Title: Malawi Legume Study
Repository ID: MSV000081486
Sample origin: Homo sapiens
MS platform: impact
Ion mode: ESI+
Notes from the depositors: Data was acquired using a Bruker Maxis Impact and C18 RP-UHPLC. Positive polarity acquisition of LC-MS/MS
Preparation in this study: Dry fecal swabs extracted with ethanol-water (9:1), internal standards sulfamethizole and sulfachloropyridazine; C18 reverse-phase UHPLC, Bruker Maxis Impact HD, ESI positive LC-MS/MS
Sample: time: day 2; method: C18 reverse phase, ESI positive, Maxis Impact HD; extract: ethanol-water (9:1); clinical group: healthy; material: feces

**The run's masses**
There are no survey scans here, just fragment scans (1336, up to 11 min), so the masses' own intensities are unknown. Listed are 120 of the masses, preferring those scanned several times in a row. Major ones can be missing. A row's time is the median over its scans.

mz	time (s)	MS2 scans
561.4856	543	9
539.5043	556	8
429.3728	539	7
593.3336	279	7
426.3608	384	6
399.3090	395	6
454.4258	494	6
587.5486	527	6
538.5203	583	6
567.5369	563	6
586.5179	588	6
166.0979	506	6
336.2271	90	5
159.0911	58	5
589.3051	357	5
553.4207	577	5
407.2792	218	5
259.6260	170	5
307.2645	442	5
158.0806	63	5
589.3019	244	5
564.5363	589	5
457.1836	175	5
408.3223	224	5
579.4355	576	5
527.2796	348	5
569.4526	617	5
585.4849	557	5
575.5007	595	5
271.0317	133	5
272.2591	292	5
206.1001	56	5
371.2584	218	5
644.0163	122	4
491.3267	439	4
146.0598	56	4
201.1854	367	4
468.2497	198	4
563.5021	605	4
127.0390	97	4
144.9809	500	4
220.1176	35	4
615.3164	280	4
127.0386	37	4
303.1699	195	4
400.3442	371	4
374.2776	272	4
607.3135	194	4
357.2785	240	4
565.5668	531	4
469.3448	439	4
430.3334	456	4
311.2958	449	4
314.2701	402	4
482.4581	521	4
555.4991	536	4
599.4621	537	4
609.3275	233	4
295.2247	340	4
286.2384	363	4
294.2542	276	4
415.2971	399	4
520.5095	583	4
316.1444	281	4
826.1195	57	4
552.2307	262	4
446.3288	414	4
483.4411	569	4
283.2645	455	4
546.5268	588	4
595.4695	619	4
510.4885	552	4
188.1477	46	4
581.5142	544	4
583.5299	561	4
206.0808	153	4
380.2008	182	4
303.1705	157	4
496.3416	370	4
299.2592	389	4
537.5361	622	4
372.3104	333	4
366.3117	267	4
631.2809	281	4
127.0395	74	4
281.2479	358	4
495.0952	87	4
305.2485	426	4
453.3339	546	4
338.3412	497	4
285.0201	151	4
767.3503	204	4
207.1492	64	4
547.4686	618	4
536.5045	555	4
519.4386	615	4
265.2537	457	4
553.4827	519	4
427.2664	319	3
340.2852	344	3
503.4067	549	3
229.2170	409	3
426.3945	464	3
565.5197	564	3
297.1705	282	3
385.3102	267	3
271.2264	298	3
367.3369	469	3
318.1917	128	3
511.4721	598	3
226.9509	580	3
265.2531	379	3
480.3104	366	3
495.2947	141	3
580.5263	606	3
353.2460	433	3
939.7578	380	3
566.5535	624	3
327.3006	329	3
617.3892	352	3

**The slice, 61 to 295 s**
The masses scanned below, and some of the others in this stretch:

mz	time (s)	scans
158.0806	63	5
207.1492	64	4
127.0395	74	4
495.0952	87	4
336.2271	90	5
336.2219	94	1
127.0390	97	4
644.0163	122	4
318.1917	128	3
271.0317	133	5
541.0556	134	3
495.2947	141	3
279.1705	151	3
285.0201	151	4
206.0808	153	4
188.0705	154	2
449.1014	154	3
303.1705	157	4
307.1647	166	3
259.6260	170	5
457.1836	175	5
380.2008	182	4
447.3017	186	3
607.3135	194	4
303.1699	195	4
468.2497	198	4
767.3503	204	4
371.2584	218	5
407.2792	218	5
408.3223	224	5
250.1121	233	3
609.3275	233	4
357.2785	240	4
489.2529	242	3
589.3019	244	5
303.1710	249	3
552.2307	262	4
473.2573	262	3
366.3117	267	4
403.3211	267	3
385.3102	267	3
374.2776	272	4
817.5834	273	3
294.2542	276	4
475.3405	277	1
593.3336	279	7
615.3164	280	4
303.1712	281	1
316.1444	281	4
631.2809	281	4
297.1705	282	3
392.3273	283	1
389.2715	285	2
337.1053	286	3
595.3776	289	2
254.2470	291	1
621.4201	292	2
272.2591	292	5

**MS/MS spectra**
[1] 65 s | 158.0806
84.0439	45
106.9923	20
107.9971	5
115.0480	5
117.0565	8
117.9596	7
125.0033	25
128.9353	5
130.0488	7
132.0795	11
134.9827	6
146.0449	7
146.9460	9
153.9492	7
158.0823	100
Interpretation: Tentative composition C7H12NO3+. This scan alone may not settle the call.

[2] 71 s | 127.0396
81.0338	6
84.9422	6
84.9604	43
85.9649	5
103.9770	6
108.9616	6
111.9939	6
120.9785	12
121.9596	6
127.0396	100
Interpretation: Tentative composition C6H7O3+. This scan alone may not settle the call.

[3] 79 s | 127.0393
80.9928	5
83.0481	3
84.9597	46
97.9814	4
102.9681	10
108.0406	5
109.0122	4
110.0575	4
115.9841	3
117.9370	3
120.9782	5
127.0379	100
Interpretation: Reads as inorganic or metal-containing ion. Estimated probability 0.80.

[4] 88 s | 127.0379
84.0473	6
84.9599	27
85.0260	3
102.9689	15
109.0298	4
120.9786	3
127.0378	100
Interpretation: Reads as inorganic or metal-containing ion. Estimated probability 0.80.

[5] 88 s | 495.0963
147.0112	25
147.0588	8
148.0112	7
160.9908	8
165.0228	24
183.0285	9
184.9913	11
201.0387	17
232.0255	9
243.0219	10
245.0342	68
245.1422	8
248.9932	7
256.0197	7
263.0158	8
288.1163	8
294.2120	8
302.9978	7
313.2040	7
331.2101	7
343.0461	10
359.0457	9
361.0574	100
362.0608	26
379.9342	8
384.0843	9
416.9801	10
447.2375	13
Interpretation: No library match. Formula candidates: C22H23O11S+, score 0.37.

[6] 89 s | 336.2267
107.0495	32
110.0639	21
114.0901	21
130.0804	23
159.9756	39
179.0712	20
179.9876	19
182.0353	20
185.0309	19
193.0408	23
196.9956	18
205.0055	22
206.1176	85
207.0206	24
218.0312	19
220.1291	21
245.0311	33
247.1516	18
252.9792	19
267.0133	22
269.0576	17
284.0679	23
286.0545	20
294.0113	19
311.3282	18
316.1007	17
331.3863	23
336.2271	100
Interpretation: Tentative composition C18H30N3O3+. This scan alone may not settle the call. Some main peaks are unassigned, so the spectrum may be mixed.

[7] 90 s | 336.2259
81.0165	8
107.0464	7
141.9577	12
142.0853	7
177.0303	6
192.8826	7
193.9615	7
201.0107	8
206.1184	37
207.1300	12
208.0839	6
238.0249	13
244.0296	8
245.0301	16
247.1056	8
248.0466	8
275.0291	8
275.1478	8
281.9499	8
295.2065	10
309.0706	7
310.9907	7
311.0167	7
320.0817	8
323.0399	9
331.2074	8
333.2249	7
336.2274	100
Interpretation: Tentative composition C18H30N3O3+. This scan alone may not settle the call.

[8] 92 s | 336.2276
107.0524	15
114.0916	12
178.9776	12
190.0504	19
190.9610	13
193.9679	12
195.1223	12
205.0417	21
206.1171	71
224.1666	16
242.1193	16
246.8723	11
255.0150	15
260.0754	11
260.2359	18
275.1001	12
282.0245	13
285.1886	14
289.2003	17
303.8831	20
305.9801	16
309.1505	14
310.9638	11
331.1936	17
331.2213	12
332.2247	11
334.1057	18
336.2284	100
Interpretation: Composition C18H30N3O3+; not identified further. This scan alone may not settle the call. Some main peaks are unassigned, so the spectrum may be mixed.

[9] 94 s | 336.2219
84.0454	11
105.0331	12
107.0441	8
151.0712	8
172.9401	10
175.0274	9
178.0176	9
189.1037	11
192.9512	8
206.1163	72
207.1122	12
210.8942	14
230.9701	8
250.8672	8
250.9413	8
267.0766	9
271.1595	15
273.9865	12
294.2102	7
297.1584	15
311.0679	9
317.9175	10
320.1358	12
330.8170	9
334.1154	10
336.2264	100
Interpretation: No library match. No confident formula. Neutral losses: C2H2O to 294.2102. Low-mass fragments fit 84.0454 C4H6NO+.

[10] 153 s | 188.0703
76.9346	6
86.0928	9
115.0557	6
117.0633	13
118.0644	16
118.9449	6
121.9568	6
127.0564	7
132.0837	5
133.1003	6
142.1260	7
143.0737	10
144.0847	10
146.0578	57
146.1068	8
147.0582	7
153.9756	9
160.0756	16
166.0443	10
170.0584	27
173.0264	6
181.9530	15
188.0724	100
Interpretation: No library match. No confident formula. Neutral losses: H2O to 170.0584, CO to 160.0756.

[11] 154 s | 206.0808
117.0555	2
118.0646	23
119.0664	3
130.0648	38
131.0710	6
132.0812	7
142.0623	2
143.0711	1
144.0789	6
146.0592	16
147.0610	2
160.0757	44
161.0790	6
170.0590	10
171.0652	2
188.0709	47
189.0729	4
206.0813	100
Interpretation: Indolelactic acid, C11H11NO3, [M+H]+, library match (level 2). SMILES O=C(O)C(O)Cc1c[nH]c2ccccc12.
Peak formulas, by exact mass:
- 118.0646 = C8H8N+ from *c1c[nH]c2ccccc12
- 130.0648 = C9H8N+ indolylmethyl (quinolinium)
- 132.0812 = C9H10N+ from *Cc1c[nH]c2ccccc12
- 146.0592 = C9H8NO+ (loss of C2H4O2)
- 160.0757 = C10H10NO+ (loss of CH2O2)
- 170.0590 = C11H8NO+ (loss of 2 H2O)
- 188.0709 = C11H10NO2+ (loss of H2O)
- 206.0813 = C11H12NO3+ (precursor)

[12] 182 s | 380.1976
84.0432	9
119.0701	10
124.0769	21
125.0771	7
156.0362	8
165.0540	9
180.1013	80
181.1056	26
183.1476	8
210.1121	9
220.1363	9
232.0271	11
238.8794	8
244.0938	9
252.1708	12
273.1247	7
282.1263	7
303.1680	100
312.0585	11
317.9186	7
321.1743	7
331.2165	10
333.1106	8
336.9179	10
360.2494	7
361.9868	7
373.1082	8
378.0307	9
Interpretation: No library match. No confident formula. Low-mass fragments fit 124.0769 C7H10NO+, 119.0701 C5H11O3+.

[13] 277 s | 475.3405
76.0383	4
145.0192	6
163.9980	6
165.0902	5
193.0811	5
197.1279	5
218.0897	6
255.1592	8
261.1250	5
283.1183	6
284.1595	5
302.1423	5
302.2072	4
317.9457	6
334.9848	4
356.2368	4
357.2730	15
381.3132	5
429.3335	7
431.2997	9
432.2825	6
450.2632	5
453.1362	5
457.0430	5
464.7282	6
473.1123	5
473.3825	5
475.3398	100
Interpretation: Tentative composition C29H47O5+. This scan alone may not settle the call.

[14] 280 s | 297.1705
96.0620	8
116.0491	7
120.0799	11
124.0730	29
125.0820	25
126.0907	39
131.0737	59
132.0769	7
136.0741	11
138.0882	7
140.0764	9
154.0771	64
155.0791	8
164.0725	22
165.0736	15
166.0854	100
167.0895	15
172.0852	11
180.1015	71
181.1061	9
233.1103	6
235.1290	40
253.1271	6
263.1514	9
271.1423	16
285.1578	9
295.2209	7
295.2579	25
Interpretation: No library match. Formula candidates: C17H21N4O+, score 0.09. Low-mass fragments fit 116.0491 C8H6N+.

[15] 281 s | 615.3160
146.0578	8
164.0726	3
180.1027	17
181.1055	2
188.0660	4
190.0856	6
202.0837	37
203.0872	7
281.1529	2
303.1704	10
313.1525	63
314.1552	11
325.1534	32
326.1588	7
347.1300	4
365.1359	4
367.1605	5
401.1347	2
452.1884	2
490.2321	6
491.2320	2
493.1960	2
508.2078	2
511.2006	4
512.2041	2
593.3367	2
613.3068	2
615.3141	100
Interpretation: Tentatively Urobilinogen, CCC1=C(C)C(Cc2[nH]c(Cc3[nH]c(CC4NC(=O)C(C)=C4CC)c(C)c3CCC(=O)O)c(CCC(=O)O)c2C)NC1=O (C33H44N4O6, [M+Na]+). Estimated probability 0.53. Class: Tetrapyrroles and derivatives.
Peak formulas, by exact mass:
- 146.0578 = C7H9NNaO+
- 180.1027 = C10H14NO2+
- 188.0660 = C6H10N3O4+
- 190.0856 = C11H12NO2+
Ranked candidates for C33H44N4O6 [M+Na]+:
- Urobilinogen, CCC1=C(C)C(Cc2[nH]c(Cc3[nH]c(CC4NC(=O)C(C)=C4CC)c(C)c3CCC(=O)O)c(CCC(=O)O)c2C)NC1=O (0.53)
- CCC1=C(C)C(Cc2[nH]c(Cc3[nH]c(CC4NC(=O)C(CC)=C4C)c(C)c3CCC(=O)O)c(CCC(=O)O)c2C)NC1=O (0.16)
- none of these (0.31)

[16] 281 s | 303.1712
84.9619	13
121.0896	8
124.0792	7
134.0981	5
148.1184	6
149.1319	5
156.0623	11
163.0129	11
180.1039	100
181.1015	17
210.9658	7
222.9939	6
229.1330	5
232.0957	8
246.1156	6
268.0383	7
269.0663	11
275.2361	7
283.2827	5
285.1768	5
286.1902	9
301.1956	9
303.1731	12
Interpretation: Tentative composition C17H23N2O3+. Some main peaks are unassigned, so the spectrum may be mixed.

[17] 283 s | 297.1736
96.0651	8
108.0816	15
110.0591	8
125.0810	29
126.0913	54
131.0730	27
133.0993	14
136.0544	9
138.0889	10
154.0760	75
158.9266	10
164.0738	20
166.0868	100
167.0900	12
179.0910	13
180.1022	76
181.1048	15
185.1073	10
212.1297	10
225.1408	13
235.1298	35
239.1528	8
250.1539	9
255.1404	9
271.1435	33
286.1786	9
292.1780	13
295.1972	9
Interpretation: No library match. No confident formula. Low-mass fragments fit 108.0816 C7H10N+.

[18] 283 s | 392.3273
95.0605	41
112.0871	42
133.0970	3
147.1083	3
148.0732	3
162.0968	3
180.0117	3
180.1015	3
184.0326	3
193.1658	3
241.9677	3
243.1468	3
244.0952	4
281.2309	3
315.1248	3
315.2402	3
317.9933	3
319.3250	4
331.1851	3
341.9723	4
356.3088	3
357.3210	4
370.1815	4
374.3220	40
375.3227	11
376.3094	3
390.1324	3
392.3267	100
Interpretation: Ion C23H42N3O2+, likely [M+H]+ of C23H41N3O2; structure open. This scan alone may not settle the call. Estimated probability 0.72.
Peak formulas, by exact mass:
- 95.0605 = C5H7N2+
- 112.0871 = C5H10N3+
- 133.0970 = C5H13N2O2+
- 180.1015 = C10H14NO2+
- 356.3088 = C23H38N3+ (loss of 2 H2O)
- 392.3267 = C23H42N3O2+ (precursor)

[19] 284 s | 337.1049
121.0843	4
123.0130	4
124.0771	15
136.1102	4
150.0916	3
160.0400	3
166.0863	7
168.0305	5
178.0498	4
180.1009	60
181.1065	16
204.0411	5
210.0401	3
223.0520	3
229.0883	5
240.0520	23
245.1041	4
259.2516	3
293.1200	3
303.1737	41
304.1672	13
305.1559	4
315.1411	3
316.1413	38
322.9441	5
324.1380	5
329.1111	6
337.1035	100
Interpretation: Composition C18H18NaO5+; not identified further. Another ion of the same compound would help confirm this.

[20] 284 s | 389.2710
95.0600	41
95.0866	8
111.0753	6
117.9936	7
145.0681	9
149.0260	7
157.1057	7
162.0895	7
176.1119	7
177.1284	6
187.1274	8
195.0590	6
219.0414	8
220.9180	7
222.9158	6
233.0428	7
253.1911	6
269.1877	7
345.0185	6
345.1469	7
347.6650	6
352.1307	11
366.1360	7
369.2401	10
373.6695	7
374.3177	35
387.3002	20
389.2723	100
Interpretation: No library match. No confident formula. Low-mass fragments fit 95.0866 C7H11+, 95.0600 C5H7N2+.

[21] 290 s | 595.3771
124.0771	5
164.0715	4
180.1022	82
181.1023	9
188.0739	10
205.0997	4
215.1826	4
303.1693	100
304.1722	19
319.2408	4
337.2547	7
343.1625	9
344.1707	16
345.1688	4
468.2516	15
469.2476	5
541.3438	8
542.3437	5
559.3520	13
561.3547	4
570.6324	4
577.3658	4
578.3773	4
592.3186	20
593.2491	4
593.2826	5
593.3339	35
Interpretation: Tentatively Trp-CA, CC(CCC(=O)NC(Cc1c[nH]c2ccccc12)C(=O)O)C1CCC2C3C(O)CC4CC(O)CCC4(C)C3CC(O)C12C (C35H50N2O6, [M+H]+). This scan alone may not settle the call. Estimated probability 0.60.
Peak formulas, by exact mass:
- 164.0715 = C9H10NO2+
- 180.1022 = C10H14NO2+
- 181.1023 = C14H13+
- 303.1693 = C17H23N2O3+
- 337.2547 = C24H33O+
- 344.1707 = C19H24N2O4+•
- 468.2516 = C28H36O6+•
- 541.3438 = C35H45N2O3+ (loss of 3 H2O)
- 542.3437 = C32H48NO6+ (loss of C3H3N)
- 559.3520 = C35H47N2O4+ (loss of 2 H2O)
- 577.3658 = C35H49N2O5+ (loss of H2O)
Ranked candidates for C35H50N2O6 [M+H]+:
- Trp-CA, CC(CCC(=O)NC(Cc1c[nH]c2ccccc12)C(=O)O)C1CCC2C3C(O)CC4CC(O)CCC4(C)C3CC(O)C12C (0.60)
- CC(CCC(=O)n1cc(CC(N)C(=O)O)c2ccccc21)C1CCC2C3C(O)CC4CC(O)CCC4(C)C3CC(O)C12C (0.03)
- none of these (0.37)

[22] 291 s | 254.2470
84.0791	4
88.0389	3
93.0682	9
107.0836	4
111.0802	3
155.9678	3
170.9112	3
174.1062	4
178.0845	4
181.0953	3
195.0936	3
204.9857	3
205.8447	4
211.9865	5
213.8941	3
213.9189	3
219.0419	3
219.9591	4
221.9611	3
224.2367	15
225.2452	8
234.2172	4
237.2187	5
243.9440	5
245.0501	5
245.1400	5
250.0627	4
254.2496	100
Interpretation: Tentative composition C16H32NO+.

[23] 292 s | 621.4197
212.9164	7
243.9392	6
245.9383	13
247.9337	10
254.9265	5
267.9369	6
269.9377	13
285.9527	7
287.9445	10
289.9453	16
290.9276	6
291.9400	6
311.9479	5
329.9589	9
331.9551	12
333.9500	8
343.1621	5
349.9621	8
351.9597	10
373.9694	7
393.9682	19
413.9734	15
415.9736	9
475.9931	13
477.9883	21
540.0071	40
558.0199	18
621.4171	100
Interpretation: Composition C30H62NaO11+; not identified further. Another ion of the same compound would help confirm this. Some main peaks are unassigned, so the spectrum may be mixed.

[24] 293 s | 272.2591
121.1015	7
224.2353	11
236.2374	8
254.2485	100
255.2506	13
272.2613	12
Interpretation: Composition C16H34NO2+; not identified further. This scan alone may not settle the call. Estimated probability 0.95.
Peak formulas, by exact mass:
- 121.1015 = C9H13+
- 236.2374 = C16H30N+ (loss of 2 H2O)
- 254.2485 = C16H32NO+ (loss of H2O)
- 272.2613 = C16H34NO2+ (precursor)

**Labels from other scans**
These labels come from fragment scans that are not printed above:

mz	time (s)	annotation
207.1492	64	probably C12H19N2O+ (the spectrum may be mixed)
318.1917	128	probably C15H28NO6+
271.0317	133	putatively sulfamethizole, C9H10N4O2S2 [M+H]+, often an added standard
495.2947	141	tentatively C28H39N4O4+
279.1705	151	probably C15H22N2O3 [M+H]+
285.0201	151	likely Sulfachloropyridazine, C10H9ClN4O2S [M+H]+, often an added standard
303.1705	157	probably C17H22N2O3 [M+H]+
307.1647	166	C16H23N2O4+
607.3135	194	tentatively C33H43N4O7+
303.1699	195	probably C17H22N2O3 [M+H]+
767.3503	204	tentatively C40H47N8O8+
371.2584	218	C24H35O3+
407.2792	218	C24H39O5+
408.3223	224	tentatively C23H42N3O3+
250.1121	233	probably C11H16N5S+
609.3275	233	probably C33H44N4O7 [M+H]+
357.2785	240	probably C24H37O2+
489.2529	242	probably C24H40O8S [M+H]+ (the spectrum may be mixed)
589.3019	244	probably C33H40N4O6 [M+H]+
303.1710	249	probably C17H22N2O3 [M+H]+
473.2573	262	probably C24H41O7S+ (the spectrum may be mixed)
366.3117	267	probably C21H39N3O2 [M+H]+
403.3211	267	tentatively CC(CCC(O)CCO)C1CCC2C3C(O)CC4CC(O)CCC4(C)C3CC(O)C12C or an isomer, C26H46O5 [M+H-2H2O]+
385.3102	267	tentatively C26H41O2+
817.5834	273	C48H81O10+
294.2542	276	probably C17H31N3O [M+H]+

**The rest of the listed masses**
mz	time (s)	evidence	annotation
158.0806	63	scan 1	tentatively C7H12NO3+
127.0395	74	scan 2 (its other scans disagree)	tentatively C6H7O3+
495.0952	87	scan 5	unknown
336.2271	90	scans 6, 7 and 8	tentatively C18H30N3O3+ (the spectrum may be mixed)
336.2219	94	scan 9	unknown
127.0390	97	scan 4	probably an inorganic or metal-containing ion
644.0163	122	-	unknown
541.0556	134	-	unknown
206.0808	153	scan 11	putatively Indolelactic acid, C11H11NO3 [M+H]+
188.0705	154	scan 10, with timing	probably [M+H-H2O]+ of the molecule that gives 206.0808 (putatively Indolelactic acid)
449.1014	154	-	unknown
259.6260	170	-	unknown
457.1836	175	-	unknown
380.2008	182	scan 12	unknown
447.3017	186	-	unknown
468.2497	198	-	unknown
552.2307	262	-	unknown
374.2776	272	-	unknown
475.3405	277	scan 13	tentatively C29H47O5+
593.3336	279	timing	probably [M+H]+ of the molecule that gives 615.3164 (tentatively Urobilinogen)
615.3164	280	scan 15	tentatively Urobilinogen, C33H44N4O6 [M+Na]+
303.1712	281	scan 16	tentatively C17H23N2O3+ (the spectrum may be mixed)
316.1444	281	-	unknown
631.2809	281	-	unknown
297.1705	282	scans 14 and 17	unknown
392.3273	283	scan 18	probably C23H41N3O2 [M+H]+
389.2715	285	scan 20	unknown
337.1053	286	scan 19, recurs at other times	probably C18H18NaO5+ (perhaps background, or a peak's tail)
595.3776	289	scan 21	tentatively Trp-CA, C35H50N2O6 [M+H]+
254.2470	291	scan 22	tentatively C16H32NO+
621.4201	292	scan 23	probably C30H62NaO11+ (the spectrum may be mixed)
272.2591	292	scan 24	probably C16H34NO2+

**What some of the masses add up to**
- At 153 s, 2 masses probably come from one molecule, putatively Indolelactic acid (C11H11NO3): 206.0808 [M+H]+ and 188.0705 [M+H-H2O]+.
- At 280 s, 2 masses probably come from one molecule, tentatively Urobilinogen (C33H44N4O6): 615.3164 [M+Na]+ and 593.3336 [M+H]+.